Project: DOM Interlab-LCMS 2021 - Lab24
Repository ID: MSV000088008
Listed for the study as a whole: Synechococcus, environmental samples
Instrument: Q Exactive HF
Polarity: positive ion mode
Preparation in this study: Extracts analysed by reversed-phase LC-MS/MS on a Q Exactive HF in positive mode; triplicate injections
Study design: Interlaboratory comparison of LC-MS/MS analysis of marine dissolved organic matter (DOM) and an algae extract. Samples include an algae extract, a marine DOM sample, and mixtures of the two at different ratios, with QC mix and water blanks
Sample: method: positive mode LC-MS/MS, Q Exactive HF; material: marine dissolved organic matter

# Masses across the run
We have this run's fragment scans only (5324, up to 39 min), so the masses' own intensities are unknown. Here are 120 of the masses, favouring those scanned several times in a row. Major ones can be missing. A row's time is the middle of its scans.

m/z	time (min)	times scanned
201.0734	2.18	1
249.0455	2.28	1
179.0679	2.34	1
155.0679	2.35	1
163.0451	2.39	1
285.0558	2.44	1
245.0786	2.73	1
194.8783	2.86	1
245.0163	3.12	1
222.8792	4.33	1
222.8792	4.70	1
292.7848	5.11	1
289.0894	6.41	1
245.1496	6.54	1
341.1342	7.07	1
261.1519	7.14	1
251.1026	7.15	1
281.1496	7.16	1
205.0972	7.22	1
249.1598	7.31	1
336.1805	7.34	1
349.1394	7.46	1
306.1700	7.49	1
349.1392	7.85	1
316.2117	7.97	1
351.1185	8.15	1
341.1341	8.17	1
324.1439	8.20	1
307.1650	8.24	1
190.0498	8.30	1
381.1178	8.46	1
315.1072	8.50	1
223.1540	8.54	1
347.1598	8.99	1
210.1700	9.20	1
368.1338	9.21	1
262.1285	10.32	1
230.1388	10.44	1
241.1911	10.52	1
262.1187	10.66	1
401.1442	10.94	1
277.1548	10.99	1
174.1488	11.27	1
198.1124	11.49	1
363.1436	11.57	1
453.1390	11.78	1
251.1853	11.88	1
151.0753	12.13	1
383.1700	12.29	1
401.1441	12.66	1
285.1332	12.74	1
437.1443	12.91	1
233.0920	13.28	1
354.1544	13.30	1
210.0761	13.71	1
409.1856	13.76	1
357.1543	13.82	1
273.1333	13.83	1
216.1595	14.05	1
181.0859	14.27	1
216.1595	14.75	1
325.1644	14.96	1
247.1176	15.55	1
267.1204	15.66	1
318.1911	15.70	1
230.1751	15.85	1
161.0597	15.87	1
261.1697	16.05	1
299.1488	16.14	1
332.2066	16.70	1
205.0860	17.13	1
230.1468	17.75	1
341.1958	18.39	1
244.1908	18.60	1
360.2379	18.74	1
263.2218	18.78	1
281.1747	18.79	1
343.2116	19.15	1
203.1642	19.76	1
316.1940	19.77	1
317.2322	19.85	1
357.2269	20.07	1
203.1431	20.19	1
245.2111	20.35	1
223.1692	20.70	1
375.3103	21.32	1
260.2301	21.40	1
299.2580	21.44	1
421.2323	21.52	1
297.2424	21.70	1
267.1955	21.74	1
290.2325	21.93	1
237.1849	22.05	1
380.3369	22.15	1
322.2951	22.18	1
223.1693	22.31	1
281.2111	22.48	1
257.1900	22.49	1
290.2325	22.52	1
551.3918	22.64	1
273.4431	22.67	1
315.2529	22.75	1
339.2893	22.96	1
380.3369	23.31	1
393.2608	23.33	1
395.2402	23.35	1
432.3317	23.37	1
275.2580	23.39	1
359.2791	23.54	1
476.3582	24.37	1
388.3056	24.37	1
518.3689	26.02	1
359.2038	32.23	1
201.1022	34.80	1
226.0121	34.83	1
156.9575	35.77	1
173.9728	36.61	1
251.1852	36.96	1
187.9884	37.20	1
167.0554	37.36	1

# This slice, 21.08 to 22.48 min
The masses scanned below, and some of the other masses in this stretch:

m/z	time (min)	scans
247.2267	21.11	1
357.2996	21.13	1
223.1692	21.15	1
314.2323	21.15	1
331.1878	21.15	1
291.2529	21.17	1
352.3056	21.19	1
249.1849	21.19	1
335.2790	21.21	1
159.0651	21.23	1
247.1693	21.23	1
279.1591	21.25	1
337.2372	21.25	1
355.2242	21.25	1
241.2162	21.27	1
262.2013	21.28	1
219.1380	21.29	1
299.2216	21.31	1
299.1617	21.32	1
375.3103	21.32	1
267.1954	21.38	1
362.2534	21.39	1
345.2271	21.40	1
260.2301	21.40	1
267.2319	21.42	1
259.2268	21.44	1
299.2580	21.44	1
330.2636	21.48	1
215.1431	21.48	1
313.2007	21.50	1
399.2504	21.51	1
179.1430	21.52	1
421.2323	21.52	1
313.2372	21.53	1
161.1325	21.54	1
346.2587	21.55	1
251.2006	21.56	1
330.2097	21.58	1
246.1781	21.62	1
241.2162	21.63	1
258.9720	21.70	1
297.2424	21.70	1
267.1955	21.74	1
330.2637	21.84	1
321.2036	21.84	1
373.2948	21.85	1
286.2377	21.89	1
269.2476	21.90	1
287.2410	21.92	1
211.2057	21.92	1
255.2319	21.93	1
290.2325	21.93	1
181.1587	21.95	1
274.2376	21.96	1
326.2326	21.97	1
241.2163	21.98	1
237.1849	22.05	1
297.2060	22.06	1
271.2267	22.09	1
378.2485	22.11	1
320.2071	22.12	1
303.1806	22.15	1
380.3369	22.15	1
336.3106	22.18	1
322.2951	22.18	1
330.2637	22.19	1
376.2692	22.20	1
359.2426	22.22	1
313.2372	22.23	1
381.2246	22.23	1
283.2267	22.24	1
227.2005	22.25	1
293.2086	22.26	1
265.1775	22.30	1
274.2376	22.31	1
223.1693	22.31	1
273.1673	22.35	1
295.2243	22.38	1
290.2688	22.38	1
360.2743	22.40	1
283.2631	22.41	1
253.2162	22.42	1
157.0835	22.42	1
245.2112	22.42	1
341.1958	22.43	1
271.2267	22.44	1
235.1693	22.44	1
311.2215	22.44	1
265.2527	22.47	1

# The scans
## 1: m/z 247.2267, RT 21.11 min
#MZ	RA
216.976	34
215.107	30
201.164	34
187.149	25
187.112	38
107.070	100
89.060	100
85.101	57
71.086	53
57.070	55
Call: C14H31O3+; most likely C14H30O3 as [M+H]+. No structure assigned.
Assigned peaks:
- m/z 57.070 C4H9+ (C10H22O3 lost)
- m/z 71.086 C5H11+ (C9H20O3 lost)
- m/z 85.101 C6H13+ (C8H18O3 lost)
- m/z 107.070 C4H11O3+ (C10H20 lost)
Structure candidates for C14H30O3 [M+H]+, most likely first:
- 45% 2-(2-decoxyethoxy)ethanol, CCCCCCCCCCOCCOCCO
- 5% 2-[2-(7-methylnonoxy)ethoxy]ethanol, CCC(C)CCCCCCOCCOCCO
- 5% 2-[2-(8-methylnonoxy)ethoxy]ethanol, CC(C)CCCCCCCOCCOCCO
- 45% not listed

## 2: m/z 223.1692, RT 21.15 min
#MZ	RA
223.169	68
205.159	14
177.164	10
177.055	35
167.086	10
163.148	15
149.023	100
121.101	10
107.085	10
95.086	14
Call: Composition C14H23O2+; not identified further. Much of the strong signal is not assigned to this ion.

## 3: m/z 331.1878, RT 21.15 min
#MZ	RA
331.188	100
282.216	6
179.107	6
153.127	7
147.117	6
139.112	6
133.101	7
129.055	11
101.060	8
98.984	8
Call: C18H28NaO4+; most likely C18H28O4 as [M+Na]+. No structure assigned. This ion alone may not settle the call.
Assigned peaks:
- m/z 101.060 C5H9O2+
- m/z 129.055 C6H9O3+
- m/z 133.101 C10H13+ (C8H15NaO4 lost)
- m/z 139.112 C9H15O+ (C9H13NaO3 lost)
- m/z 147.117 C11H15+ (C7H13NaO4 lost)
- m/z 153.127 C10H17O+ (C8H11NaO3 lost)
- m/z 179.107 C11H15O2+ (C7H13NaO2 lost)
- m/z 331.188 C18H28NaO4+ precursor

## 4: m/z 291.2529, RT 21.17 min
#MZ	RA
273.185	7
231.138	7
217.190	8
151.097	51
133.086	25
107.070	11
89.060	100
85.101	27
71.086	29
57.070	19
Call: Tentatively 2-[2-(2-decoxyethoxy)ethoxy]ethanol, CCCCCCCCCCOCCOCCOCCO or a related isomer (C16H34O4, [M+H]+). Likely class: Organooxygen compounds.
Assigned peaks:
- m/z 57.070 C4H9+
- m/z 71.086 C5H11+
- m/z 85.101 C6H13+
- m/z 107.070 C4H11O3+ (C12H24O lost)
- m/z 151.097 C6H15O4+ (C10H20 lost)

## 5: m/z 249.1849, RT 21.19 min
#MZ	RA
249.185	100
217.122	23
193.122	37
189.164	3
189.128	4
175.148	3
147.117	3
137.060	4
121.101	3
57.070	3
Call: C16H25O2+; most likely C16H24O2 as [M+H]+. No structure assigned.
Assigned peaks:
- m/z 57.070 C4H9+ (C12H16O2 lost)
- m/z 121.101 C9H13+ (C7H12O2 lost)
- m/z 137.060 C8H9O2+ (C8H16 lost)
- m/z 147.117 C11H15+ (C5H10O2 lost)
- m/z 175.148 C13H19+ (C3H6O2 lost)
- m/z 189.128 C13H17O+ (C3H8O lost)
- m/z 189.164 C14H21+ (C2H4O2 lost)
- m/z 193.122 C12H17O2+ (C4H8 lost)
- m/z 249.185 C16H25O2+ precursor

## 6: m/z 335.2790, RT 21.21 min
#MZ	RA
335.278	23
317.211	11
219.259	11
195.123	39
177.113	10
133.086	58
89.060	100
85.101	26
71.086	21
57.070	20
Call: Tentatively 2-[2-[2-(2-decoxyethoxy)ethoxy]ethoxy]ethanol, CCCCCCCCCCOCCOCCOCCOCCO or a related isomer (C18H38O5, [M+H]+). Likely class: Organooxygen compounds.
Assigned peaks:
- m/z 57.070 C4H9+
- m/z 71.086 C5H11+
- m/z 85.101 C6H13+
- m/z 195.123 C8H19O5+ (C10H20 lost)
- m/z 335.278 C18H39O5+ precursor

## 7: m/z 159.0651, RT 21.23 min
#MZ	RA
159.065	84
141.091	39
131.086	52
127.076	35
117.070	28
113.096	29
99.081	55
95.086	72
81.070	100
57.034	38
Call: C7H11O4+; most likely C7H10O4 as [M+H]+. No structure assigned.

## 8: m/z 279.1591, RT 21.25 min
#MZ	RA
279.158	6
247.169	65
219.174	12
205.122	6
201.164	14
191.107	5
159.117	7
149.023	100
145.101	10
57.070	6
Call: Tentatively Butyl isobutyl phthalate, CCCCOC(=O)c1ccccc1C(=O)OCC(C)C or a related isomer (C16H22O4, [M+H]+). Likely class: Benzene and substituted derivatives.
Assigned peaks:
- m/z 57.070 C4H9+
- m/z 145.101 C11H13+ (C5H10O4 lost)
- m/z 149.023 C8H5O3+ (C8H18O lost)
- m/z 159.117 C12H15+ (C4H8O4 lost)
- m/z 191.107 C12H15O2+ (C4H8O2 lost)
- m/z 201.164 C15H21+ (CH2O4 lost)
- m/z 205.122 C13H17O2+ (C3H6O2 lost)
- m/z 279.158 C16H23O4+ precursor

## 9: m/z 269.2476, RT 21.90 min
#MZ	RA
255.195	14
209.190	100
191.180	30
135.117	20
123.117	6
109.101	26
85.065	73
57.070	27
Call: Composition C17H33O2+; not identified further.
Assigned peaks:
- m/z 57.070 C4H9+
- m/z 85.065 C5H9O+ (C12H24O lost)
- m/z 109.101 C8H13+ (C9H20O2 lost)
- m/z 123.117 C9H15+ (C8H18O2 lost)
- m/z 135.117 C10H15+
- m/z 191.180 C14H23+
- m/z 209.190 C14H25O+ (C3H8O lost)

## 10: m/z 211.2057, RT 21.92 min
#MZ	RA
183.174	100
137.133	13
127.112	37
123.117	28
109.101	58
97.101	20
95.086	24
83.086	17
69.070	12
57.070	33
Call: Composition C14H27O+; not identified further.
Assigned peaks:
- m/z 57.070 C4H9+ (C10H18O lost)
- m/z 69.070 C5H9+ (C9H18O lost)
- m/z 83.086 C6H11+ (C8H16O lost)
- m/z 95.086 C7H11+ (C7H16O lost)
- m/z 97.101 C7H13+ (C7H14O lost)
- m/z 109.101 C8H13+ (C6H14O lost)
- m/z 123.117 C9H15+ (C5H12O lost)
- m/z 127.112 C8H15O+ (C6H12 lost)
- m/z 137.133 C10H17+ (C4H10O lost)
- m/z 183.174 C12H23O+ (C2H4 lost)

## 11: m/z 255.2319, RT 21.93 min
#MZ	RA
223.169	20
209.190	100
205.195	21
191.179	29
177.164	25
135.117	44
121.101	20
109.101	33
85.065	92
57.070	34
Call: Composition C16H31O2+; not identified further. Likely class: Fatty Acyls.
Assigned peaks:
- m/z 57.070 C4H9+ (C12H22O2 lost)
- m/z 85.065 C5H9O+ (C11H22O lost)
- m/z 109.101 C8H13+ (C8H18O2 lost)
- m/z 121.101 C9H13+
- m/z 135.117 C10H15+
- m/z 177.164 C13H21+
- m/z 191.179 C14H23+
- m/z 205.195 C15H25+
- m/z 209.190 C14H25O+ (C2H6O lost)

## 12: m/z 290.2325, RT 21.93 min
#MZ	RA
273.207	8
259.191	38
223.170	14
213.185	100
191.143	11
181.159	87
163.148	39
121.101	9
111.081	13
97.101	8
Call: C15H32NO4+; most likely C15H28O4 as [M+NH4]+. No structure assigned. Likely class: Fatty Acyls.
Assigned peaks:
- m/z 97.101 C7H13+ (C8H19NO4 lost)
- m/z 111.081 C7H11O+
- m/z 121.101 C9H13+
- m/z 163.148 C12H19+
- m/z 181.159 C12H21O+
- m/z 191.143 C13H19O+
- m/z 213.185 C13H25O2+ (C2H7NO2 lost)
- m/z 223.170 C14H23O2+
- m/z 259.191 C14H27O4+ (CH5N lost)
- m/z 273.207 C15H29O4+ (NH3 lost)
Structure candidates for C15H28O4 [M+NH4]+, most likely first:
- 6% dimethyl 2-methyldodecanedioate, COC(=O)CCCCCCCCCC(C)C(=O)OC
- 5% dimethyl 2,4,6,8-tetramethylnonanedioate, COC(=O)C(C)CC(C)CC(C)CC(C)C(=O)OC
- 89% not listed

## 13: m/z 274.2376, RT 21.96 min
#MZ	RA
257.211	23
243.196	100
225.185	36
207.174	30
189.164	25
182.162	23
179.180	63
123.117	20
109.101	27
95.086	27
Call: Composition C15H32NO3+; not identified further. Likely class: Fatty Acyls.
Assigned peaks:
- m/z 95.086 C7H11+
- m/z 109.101 C8H13+
- m/z 123.117 C9H15+
- m/z 179.180 C13H23+
- m/z 189.164 C14H21+
- m/z 207.174 C14H23O+
- m/z 225.185 C14H25O2+
- m/z 243.196 C14H27O3+ (CH5N lost)
- m/z 257.211 C15H29O3+ (NH3 lost)

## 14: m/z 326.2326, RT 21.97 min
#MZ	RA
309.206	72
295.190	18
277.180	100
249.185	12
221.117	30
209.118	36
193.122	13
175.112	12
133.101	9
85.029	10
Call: C18H32NO4+; most likely C18H28O4 as [M+NH4]+. No structure assigned.
Assigned peaks:
- m/z 85.029 C4H5O2+
- m/z 133.101 C10H13+ (C8H19NO4 lost)
- m/z 175.112 C12H15O+
- m/z 193.122 C12H17O2+ (C6H15NO2 lost)
- m/z 209.118 C12H17O3+ (C6H15NO lost)
- m/z 249.185 C16H25O2+ (C2H7NO2 lost)
- m/z 277.180 C17H25O3+
- m/z 295.190 C17H27O4+ (CH5N lost)
- m/z 309.206 C18H29O4+ (NH3 lost)

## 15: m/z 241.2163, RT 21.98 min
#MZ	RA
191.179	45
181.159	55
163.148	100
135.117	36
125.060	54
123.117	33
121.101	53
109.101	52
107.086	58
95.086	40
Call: C15H29O2+; most likely C15H28O2 as [M+H]+. No structure assigned.
Assigned peaks:
- m/z 95.086 C7H11+ (C8H18O2 lost)
- m/z 107.086 C8H11+
- m/z 109.101 C8H13+ (C7H16O2 lost)
- m/z 121.101 C9H13+
- m/z 123.117 C9H15+ (C6H14O2 lost)
- m/z 163.148 C12H19+
- m/z 181.159 C12H21O+ (C3H8O lost)
- m/z 191.179 C14H23+

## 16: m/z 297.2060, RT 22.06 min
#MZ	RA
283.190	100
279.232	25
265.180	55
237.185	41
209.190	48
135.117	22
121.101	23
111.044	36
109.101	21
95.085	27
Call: Composition C17H29O4+; not identified further.
Assigned peaks:
- m/z 95.085 C7H11+
- m/z 109.101 C8H13+ (C9H16O4 lost)
- m/z 111.044 C6H7O2+ (C11H22O2 lost)
- m/z 121.101 C9H13+ (C8H16O4 lost)
- m/z 135.117 C10H15+ (C7H14O4 lost)
- m/z 209.190 C14H25O+ (C3H4O3 lost)
- m/z 237.185 C15H25O2+ (C2H4O2 lost)
- m/z 265.180 C16H25O3+ (CH4O lost)
- m/z 283.190 C16H27O4+ (CH2 lost)

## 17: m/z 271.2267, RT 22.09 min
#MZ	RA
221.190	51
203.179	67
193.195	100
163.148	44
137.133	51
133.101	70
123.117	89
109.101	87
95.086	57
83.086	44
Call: Composition C16H31O3+; not identified further.
Assigned peaks:
- m/z 83.086 C6H11+ (C10H20O3 lost)
- m/z 95.086 C7H11+ (C9H20O3 lost)
- m/z 109.101 C8H13+ (C8H18O3 lost)
- m/z 123.117 C9H15+ (C7H16O3 lost)
- m/z 133.101 C10H13+
- m/z 137.133 C10H17+ (C6H14O3 lost)
- m/z 193.195 C14H25+ (C2H6O3 lost)
- m/z 203.179 C15H23+
- m/z 221.190 C15H25O+

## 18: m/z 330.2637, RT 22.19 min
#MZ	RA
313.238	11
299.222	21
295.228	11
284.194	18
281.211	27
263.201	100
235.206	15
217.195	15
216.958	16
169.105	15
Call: C18H36NO4+; most likely C18H32O4 as [M+NH4]+. No structure assigned.
Assigned peaks:
- m/z 217.195 C16H25+
- m/z 235.206 C16H27O+
- m/z 263.201 C17H27O2+
- m/z 281.211 C17H29O3+
- m/z 295.228 C18H31O3+ (H2O + NH3 lost)
- m/z 299.222 C17H31O4+ (CH5N lost)
- m/z 313.238 C18H33O4+ (NH3 lost)

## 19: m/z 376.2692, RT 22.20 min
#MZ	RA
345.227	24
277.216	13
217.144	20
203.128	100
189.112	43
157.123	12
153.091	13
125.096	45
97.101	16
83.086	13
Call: C19H38NO6+; most likely C19H34O6 as [M+NH4]+. No structure assigned.
Assigned peaks:
- m/z 83.086 C6H11+
- m/z 97.101 C7H13+
- m/z 125.096 C8H13O+
- m/z 153.091 C9H13O2+
- m/z 157.123 C9H17O2+
- m/z 189.112 C9H17O4+ (C10H21NO2 lost)
- m/z 203.128 C10H19O4+ (C9H19NO2 lost)
- m/z 217.144 C11H21O4+ (C8H17NO2 lost)
- m/z 277.216 C18H29O2+
- m/z 345.227 C18H33O6+ (CH5N lost)

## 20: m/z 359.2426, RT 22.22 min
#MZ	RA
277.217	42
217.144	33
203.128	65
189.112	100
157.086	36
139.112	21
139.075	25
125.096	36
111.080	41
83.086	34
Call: Elutes with scan 19, and the two masses fit one molecule, C19H34O6, as [M+NH4]+ there and [M+H]+ here. So this ion is probably C19H35O6+.
Assigned peaks:
- m/z 83.086 C6H11+
- m/z 111.080 C7H11O+
- m/z 125.096 C8H13O+
- m/z 139.075 C8H11O2+
- m/z 139.112 C9H15O+
- m/z 157.086 C8H13O3+
- m/z 189.112 C9H17O4+ (C10H18O2 lost)
- m/z 203.128 C10H19O4+ (C9H16O2 lost)
- m/z 217.144 C11H21O4+ (C8H14O2 lost)
- m/z 277.217 C18H29O2+

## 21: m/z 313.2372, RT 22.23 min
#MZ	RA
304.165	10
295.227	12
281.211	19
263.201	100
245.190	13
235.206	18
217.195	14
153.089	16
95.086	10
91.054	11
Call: Comes out with scan 18, and the two masses fit one molecule, C18H32O4, as [M+NH4]+ there and [M+H]+ here. So this ion is probably C18H33O4+.
Assigned peaks:
- m/z 91.054 C7H7+
- m/z 95.086 C7H11+
- m/z 217.195 C16H25+
- m/z 235.206 C16H27O+ (C2H6O3 lost)
- m/z 245.190 C17H25O+
- m/z 263.201 C17H27O2+
- m/z 281.211 C17H29O3+ (CH4O lost)
- m/z 295.227 C18H31O3+ (H2O lost)

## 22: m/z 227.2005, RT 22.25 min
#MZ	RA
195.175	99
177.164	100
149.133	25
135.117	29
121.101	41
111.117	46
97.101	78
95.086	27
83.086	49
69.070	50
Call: Composition C14H27O2+; not identified further. Likely class: Fatty Acyls.
Assigned peaks:
- m/z 69.070 C5H9+ (C9H18O2 lost)
- m/z 83.086 C6H11+ (C8H16O2 lost)
- m/z 95.086 C7H11+ (C7H16O2 lost)
- m/z 97.101 C7H13+ (C7H14O2 lost)
- m/z 111.117 C8H15+ (C6H12O2 lost)
- m/z 121.101 C9H13+
- m/z 149.133 C11H17+
- m/z 177.164 C13H21+
- m/z 195.175 C13H23O+ (CH4O lost)

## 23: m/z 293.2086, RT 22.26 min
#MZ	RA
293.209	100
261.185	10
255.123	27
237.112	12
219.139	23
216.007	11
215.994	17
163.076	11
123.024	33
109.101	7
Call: Composition C16H30NaO3+; not identified further. This ion alone may not settle the call.

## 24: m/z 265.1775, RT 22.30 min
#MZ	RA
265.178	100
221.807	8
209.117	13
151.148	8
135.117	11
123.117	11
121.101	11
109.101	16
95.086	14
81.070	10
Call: C14H26NaO3+; most likely C14H26O3 as [M+Na]+. No structure assigned. This ion alone may not settle the call.
Assigned peaks:
- m/z 81.070 C6H9+ (C8H17NaO3 lost)
- m/z 95.086 C7H11+ (C7H15NaO3 lost)
- m/z 109.101 C8H13+ (C6H13NaO3 lost)
- m/z 121.101 C9H13+
- m/z 123.117 C9H15+ (C5H11NaO3 lost)
- m/z 135.117 C10H15+
- m/z 151.148 C11H19+ (C3H7NaO3 lost)
- m/z 265.178 C14H26NaO3+ precursor

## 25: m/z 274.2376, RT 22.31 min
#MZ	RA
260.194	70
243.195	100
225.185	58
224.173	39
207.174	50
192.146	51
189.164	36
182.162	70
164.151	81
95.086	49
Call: C15H32NO3+; most likely C15H28O3 as [M+NH4]+. No structure assigned.
Assigned peaks:
- m/z 95.086 C7H11+
- m/z 189.164 C14H21+
- m/z 207.174 C14H23O+
- m/z 225.185 C14H25O2+
- m/z 243.195 C14H27O3+ (CH5N lost)

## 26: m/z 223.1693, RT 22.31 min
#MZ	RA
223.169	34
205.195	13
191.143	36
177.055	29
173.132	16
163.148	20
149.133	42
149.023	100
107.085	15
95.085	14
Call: Composition C14H23O2+; not identified further.
Assigned peaks:
- m/z 95.085 C7H11+ (C7H12O2 lost)
- m/z 107.085 C8H11+ (C6H12O2 lost)
- m/z 149.133 C11H17+ (C3H6O2 lost)
- m/z 163.148 C12H19+ (C2H4O2 lost)
- m/z 173.132 C13H17+
- m/z 191.143 C13H19O+ (CH4O lost)
- m/z 223.169 C14H23O2+ precursor

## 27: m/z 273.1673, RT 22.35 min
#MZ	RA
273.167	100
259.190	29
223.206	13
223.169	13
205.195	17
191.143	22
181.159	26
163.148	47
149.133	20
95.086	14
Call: Low-mass fragments fit 163.148 C12H19+, 149.133 C11H17+, 95.086 C7H11+.

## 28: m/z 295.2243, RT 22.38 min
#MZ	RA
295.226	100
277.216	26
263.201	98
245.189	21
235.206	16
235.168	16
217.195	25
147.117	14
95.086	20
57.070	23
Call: Tentative composition C18H31O3+.
Assigned peaks:
- m/z 57.070 C4H9+
- m/z 95.086 C7H11+
- m/z 147.117 C11H15+ (C7H16O3 lost)
- m/z 217.195 C16H25+ (C2H6O3 lost)
- m/z 235.206 C16H27O+ (C2H4O2 lost)
- m/z 263.201 C17H27O2+ (CH4O lost)
- m/z 277.216 C18H29O2+ (H2O lost)
- m/z 295.226 C18H31O3+ precursor

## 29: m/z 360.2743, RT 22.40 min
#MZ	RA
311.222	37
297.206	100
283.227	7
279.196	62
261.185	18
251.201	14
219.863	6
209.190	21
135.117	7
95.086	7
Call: C19H38NO5+; most likely C19H34O5 as [M+NH4]+. No structure assigned.
Assigned peaks:
- m/z 95.086 C7H11+
- m/z 135.117 C10H15+
- m/z 209.190 C14H25O+ (C5H13NO4 lost)
- m/z 251.201 C16H27O2+
- m/z 261.185 C17H25O2+
- m/z 279.196 C17H27O3+
- m/z 283.227 C17H31O3+ (C2H7NO2 lost)
- m/z 297.206 C17H29O4+
- m/z 311.222 C18H31O4+

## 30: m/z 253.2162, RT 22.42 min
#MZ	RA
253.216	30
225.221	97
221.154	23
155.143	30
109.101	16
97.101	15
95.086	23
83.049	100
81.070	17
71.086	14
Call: Composition C16H29O2+; not identified further.
Assigned peaks:
- m/z 71.086 C5H11+ (C11H18O2 lost)
- m/z 81.070 C6H9+ (C10H20O2 lost)
- m/z 83.049 C5H7O+ (C11H22O lost)
- m/z 95.086 C7H11+ (C9H18O2 lost)
- m/z 97.101 C7H13+ (C9H16O2 lost)
- m/z 109.101 C8H13+ (C8H16O2 lost)
- m/z 155.143 C10H19O+ (C6H10O lost)
- m/z 225.221 C15H29O+ (CO lost)
- m/z 253.216 C16H29O2+ precursor

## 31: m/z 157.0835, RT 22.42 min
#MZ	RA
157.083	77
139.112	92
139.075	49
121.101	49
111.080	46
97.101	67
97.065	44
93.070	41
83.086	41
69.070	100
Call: C6H14NaO3+; most likely C6H14O3 as [M+Na]+. No structure assigned.

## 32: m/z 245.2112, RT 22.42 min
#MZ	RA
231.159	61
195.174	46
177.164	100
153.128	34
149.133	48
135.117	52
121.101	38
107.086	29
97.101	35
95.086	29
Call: C14H29O3+; most likely C14H28O3 as [M+H]+. No structure assigned.
Assigned peaks:
- m/z 95.086 C7H11+
- m/z 97.101 C7H13+ (C7H16O3 lost)
- m/z 107.086 C8H11+
- m/z 121.101 C9H13+
- m/z 149.133 C11H17+
- m/z 177.164 C13H21+
- m/z 195.174 C13H23O+

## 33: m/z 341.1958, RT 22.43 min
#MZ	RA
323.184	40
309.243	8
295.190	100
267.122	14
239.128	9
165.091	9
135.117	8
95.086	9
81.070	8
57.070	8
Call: C18H29O6+; most likely C18H28O6 as [M+H]+. No structure assigned.
Assigned peaks:
- m/z 57.070 C4H9+
- m/z 81.070 C6H9+
- m/z 95.086 C7H11+
- m/z 135.117 C10H15+
- m/z 165.091 C10H13O2+ (C8H16O4 lost)
- m/z 239.128 C13H19O4+ (C5H10O2 lost)
- m/z 267.122 C14H19O5+ (C4H10O lost)
- m/z 295.190 C17H27O4+ (CH2O2 lost)

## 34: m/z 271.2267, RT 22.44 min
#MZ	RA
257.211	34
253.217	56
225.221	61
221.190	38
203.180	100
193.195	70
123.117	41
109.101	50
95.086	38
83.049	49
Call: Composition C16H31O3+; not identified further.
Assigned peaks:
- m/z 83.049 C5H7O+ (C11H24O2 lost)
- m/z 95.086 C7H11+ (C9H20O3 lost)
- m/z 109.101 C8H13+ (C8H18O3 lost)
- m/z 123.117 C9H15+ (C7H16O3 lost)
- m/z 193.195 C14H25+ (C2H6O3 lost)
- m/z 203.180 C15H23+
- m/z 221.190 C15H25O+
- m/z 225.221 C15H29O+ (CH2O2 lost)
- m/z 253.217 C16H29O2+ (H2O lost)
- m/z 257.211 C15H29O3+ (CH2 lost)

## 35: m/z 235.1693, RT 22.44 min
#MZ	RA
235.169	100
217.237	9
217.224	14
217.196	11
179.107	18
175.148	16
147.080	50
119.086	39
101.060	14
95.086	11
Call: C15H23O2+; most likely C15H22O2 as [M+H]+. No structure assigned.
Assigned peaks:
- m/z 95.086 C7H11+ (C8H12O2 lost)
- m/z 101.060 C5H9O2+ (C10H14 lost)
- m/z 119.086 C9H11+ (C6H12O2 lost)
- m/z 147.080 C10H11O+ (C5H12O lost)
- m/z 175.148 C13H19+ (C2H4O2 lost)
- m/z 179.107 C11H15O2+ (C4H8 lost)
- m/z 235.169 C15H23O2+ precursor
Structure candidates for C15H22O2 [M+H]+, most likely first:
- 17% methyl 4-(4-tert-butylphenyl)butanoate, COC(=O)CCCc1ccc(C(C)(C)C)cc1
- 4% methyl 3-[4-(2-methylpropyl)phenyl]butanoate, COC(=O)CC(C)c1ccc(CC(C)C)cc1
- 79% not listed

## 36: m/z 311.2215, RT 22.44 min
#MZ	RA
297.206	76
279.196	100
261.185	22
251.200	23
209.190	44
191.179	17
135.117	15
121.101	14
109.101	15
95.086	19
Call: Composition C18H31O4+; not identified further.
Assigned peaks:
- m/z 95.086 C7H11+
- m/z 109.101 C8H13+
- m/z 121.101 C9H13+ (C9H18O4 lost)
- m/z 135.117 C10H15+ (C8H16O4 lost)
- m/z 191.179 C14H23+ (C4H8O4 lost)
- m/z 209.190 C14H25O+ (C4H6O3 lost)
- m/z 251.200 C16H27O2+ (C2H4O2 lost)
- m/z 261.185 C17H25O2+
- m/z 279.196 C17H27O3+ (CH4O lost)
- m/z 297.206 C17H29O4+ (CH2 lost)

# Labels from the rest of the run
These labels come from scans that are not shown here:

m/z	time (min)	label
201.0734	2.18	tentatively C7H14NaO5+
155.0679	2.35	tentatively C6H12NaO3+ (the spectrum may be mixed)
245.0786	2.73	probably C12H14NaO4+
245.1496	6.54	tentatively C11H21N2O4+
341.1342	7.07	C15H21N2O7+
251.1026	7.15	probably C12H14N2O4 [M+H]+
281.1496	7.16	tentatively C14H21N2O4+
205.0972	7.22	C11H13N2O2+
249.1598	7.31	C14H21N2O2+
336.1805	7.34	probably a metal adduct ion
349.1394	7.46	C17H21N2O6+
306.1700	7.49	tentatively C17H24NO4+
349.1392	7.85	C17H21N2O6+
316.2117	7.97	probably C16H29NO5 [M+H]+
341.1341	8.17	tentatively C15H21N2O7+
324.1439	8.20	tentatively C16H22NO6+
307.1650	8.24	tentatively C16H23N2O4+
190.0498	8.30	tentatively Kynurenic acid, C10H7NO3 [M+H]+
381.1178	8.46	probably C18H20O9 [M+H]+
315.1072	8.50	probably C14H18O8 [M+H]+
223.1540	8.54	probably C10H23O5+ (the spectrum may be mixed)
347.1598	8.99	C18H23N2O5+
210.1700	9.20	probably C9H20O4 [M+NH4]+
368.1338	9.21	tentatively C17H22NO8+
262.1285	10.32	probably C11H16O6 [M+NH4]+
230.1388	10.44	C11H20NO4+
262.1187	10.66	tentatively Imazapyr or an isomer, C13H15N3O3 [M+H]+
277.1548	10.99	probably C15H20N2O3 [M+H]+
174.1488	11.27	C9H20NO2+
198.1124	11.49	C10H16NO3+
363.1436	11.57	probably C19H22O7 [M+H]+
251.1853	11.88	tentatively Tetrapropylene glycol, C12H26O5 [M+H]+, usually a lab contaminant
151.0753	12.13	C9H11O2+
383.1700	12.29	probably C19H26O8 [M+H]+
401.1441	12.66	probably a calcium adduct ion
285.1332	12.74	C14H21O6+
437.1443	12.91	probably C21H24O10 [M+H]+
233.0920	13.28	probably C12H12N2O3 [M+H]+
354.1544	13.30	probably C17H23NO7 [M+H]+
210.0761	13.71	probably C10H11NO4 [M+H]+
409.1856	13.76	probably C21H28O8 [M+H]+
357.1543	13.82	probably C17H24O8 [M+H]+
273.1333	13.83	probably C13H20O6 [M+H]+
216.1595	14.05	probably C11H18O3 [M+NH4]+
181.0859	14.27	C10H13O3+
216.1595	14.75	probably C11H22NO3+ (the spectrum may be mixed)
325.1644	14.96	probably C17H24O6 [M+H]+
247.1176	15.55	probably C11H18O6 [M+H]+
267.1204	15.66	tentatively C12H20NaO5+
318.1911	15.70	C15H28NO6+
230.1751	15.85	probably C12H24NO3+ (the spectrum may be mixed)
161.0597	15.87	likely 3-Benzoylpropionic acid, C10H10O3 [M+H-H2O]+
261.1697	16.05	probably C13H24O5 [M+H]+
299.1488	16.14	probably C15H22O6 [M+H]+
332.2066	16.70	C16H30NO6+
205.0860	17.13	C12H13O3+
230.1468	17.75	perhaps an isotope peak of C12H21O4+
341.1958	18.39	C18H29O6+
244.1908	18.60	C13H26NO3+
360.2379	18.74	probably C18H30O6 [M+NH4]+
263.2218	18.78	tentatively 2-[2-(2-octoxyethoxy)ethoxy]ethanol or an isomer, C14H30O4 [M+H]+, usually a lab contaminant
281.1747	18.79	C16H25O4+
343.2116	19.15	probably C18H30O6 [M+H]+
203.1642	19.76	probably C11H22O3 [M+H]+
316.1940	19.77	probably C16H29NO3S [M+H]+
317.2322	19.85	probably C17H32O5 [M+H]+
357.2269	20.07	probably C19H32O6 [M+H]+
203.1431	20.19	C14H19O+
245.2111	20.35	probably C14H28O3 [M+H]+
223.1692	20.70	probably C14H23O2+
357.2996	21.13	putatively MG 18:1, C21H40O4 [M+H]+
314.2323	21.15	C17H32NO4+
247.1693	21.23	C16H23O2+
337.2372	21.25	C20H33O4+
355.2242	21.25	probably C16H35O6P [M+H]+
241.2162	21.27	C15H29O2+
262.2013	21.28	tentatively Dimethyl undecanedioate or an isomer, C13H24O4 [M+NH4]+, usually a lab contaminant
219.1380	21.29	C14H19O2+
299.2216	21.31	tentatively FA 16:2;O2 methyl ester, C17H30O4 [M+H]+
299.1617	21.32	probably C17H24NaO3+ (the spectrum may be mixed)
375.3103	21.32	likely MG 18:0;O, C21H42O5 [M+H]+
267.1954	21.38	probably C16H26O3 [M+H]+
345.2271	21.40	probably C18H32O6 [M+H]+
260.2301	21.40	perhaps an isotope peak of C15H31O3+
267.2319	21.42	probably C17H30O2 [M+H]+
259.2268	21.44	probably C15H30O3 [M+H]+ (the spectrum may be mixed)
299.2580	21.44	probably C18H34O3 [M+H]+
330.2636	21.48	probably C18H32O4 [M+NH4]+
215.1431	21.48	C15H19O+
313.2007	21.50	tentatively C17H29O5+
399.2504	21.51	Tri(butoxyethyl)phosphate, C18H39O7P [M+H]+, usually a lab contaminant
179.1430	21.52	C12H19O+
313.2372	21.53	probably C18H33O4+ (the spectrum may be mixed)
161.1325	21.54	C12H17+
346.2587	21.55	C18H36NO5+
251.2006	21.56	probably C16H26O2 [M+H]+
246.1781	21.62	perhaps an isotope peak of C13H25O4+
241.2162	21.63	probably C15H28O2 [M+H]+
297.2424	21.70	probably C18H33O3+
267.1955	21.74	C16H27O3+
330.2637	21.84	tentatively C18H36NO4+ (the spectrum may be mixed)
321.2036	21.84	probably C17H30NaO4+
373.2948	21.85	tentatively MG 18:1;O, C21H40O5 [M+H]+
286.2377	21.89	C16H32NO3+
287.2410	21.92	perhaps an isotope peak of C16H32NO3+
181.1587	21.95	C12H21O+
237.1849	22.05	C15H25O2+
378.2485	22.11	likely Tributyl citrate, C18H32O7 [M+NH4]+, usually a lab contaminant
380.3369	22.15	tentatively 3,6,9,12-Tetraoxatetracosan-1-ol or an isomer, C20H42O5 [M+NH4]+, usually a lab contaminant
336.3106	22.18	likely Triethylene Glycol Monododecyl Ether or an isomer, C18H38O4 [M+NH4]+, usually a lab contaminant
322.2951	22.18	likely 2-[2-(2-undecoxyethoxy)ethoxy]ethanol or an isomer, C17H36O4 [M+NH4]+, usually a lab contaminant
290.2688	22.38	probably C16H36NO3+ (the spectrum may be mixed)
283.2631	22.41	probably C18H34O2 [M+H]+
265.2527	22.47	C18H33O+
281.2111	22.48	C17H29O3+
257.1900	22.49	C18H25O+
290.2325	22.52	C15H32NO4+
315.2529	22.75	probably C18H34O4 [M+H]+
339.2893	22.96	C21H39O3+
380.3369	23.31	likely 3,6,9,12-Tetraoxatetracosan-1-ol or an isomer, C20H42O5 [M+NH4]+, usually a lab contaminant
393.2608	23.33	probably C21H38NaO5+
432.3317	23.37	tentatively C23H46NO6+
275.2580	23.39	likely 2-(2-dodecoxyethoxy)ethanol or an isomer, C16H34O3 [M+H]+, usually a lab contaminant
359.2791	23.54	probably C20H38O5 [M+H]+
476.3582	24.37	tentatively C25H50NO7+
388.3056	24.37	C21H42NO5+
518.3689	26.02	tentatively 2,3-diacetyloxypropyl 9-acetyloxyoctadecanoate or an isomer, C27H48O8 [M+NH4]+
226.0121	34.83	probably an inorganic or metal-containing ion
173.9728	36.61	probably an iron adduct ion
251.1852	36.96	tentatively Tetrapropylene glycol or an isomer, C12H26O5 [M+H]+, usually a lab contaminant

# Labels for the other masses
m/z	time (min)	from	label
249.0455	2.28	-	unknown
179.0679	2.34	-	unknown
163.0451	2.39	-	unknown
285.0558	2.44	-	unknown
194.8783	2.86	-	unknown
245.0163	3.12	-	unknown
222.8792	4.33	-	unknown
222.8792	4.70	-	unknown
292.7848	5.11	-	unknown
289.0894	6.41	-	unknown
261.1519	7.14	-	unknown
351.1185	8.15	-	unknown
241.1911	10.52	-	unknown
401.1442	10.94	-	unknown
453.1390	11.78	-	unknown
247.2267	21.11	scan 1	probably C14H30O3 [M+H]+
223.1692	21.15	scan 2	probably C14H23O2+ (the spectrum may be mixed)
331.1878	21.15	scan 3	probably C18H28O4 [M+Na]+
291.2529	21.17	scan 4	tentatively 2-[2-(2-decoxyethoxy)ethoxy]ethanol or an isomer, C16H34O4 [M+H]+, usually a lab contaminant
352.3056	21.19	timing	probably [M+NH4]+ of the molecule that gives 335.2790 (C18H38O5), usually a lab contaminant
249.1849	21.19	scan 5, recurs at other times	probably C16H24O2 [M+H]+ (perhaps background, or a peak's tail)
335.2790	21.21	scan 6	tentatively 2-[2-[2-(2-decoxyethoxy)ethoxy]ethoxy]ethanol or an isomer, C18H38O5 [M+H]+, usually a lab contaminant
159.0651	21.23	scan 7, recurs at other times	probably C7H10O4 [M+H]+ (perhaps background, or a peak's tail)
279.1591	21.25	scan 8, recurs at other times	tentatively Butyl isobutyl phthalate or an isomer, C16H22O4 [M+H]+, usually a lab contaminant (perhaps background, or a peak's tail)
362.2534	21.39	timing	probably [M+NH4]+ of the molecule that gives 345.2271 (C18H32O6)
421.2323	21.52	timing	probably [M+Na]+ of the molecule that gives 399.2504 (Tri(butoxyethyl)phosphate), usually a lab contaminant
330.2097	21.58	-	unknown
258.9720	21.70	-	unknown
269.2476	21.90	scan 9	C17H33O2+
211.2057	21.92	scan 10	C14H27O+
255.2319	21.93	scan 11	C16H31O2+
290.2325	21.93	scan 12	probably C15H28O4 [M+NH4]+
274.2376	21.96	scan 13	C15H32NO3+
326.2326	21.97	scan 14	probably C18H28O4 [M+NH4]+
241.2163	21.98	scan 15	probably C15H28O2 [M+H]+
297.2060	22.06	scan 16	C17H29O4+
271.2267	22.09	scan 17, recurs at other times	C16H31O3+ (perhaps background, or a peak's tail)
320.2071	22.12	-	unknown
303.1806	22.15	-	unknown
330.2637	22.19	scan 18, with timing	probably [M+NH4]+ of the molecule that gives 313.2372 (C18H32O4)
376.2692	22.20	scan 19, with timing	probably [M+NH4]+ of the molecule that gives 359.2426 (C19H34O6)
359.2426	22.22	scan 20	probably C19H34O6 [M+H]+
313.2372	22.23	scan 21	probably C18H32O4 [M+H]+
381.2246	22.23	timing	probably [M+Na]+ of the molecule that gives 359.2426 (C19H34O6)
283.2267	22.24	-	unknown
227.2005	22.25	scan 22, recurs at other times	C14H27O2+ (perhaps background, or a peak's tail)
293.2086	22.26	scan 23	probably C16H30NaO3+
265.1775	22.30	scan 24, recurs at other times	probably C14H26O3 [M+Na]+ (perhaps background, or a peak's tail)
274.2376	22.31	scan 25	probably C15H28O3 [M+NH4]+
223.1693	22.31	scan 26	C14H23O2+
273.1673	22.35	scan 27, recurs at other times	unknown (perhaps background, or a peak's tail)
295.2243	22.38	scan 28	tentatively C18H31O3+
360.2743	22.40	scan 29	probably C19H34O5 [M+NH4]+
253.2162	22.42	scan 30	C16H29O2+
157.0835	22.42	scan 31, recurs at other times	probably C6H14O3 [M+Na]+ (perhaps background, or a peak's tail)
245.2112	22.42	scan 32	probably C14H28O3 [M+H]+
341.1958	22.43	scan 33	probably C18H28O6 [M+H]+
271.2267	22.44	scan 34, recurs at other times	C16H31O3+ (perhaps background, or a peak's tail)
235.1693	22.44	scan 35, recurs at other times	probably C15H22O2 [M+H]+ (perhaps background, or a peak's tail)
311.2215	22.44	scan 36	C18H31O4+
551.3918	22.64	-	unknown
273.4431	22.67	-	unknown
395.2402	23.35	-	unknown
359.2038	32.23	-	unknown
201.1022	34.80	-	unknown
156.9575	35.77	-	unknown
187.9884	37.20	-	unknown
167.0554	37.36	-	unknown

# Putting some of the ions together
- At 21.21 min, 2 masses probably come from one molecule, tentatively 2-[2-[2-(2-decoxyethoxy)ethoxy]ethoxy]ethanol or an isomer (C18H38O5), usually a lab contaminant: 335.2790 [M+H]+ and 352.3056 [M+NH4]+.
- At 21.40 min, 2 masses probably come from one molecule, C18H32O6: 345.2271 [M+H]+ and 362.2534 [M+NH4]+.
- At 21.51 min, 2 masses probably come from one molecule, Tri(butoxyethyl)phosphate (C18H39O7P), usually a lab contaminant: 399.2504 [M+H]+ and 421.2323 [M+Na]+.
- At 22.22 min, 3 masses probably come from one molecule, C19H34O6: 359.2426 [M+H]+, 381.2246 [M+Na]+ and 376.2692 [M+NH4]+.
- At 22.23 min, 2 masses probably come from one molecule, C18H32O4: 313.2372 [M+H]+ and 330.2637 [M+NH4]+.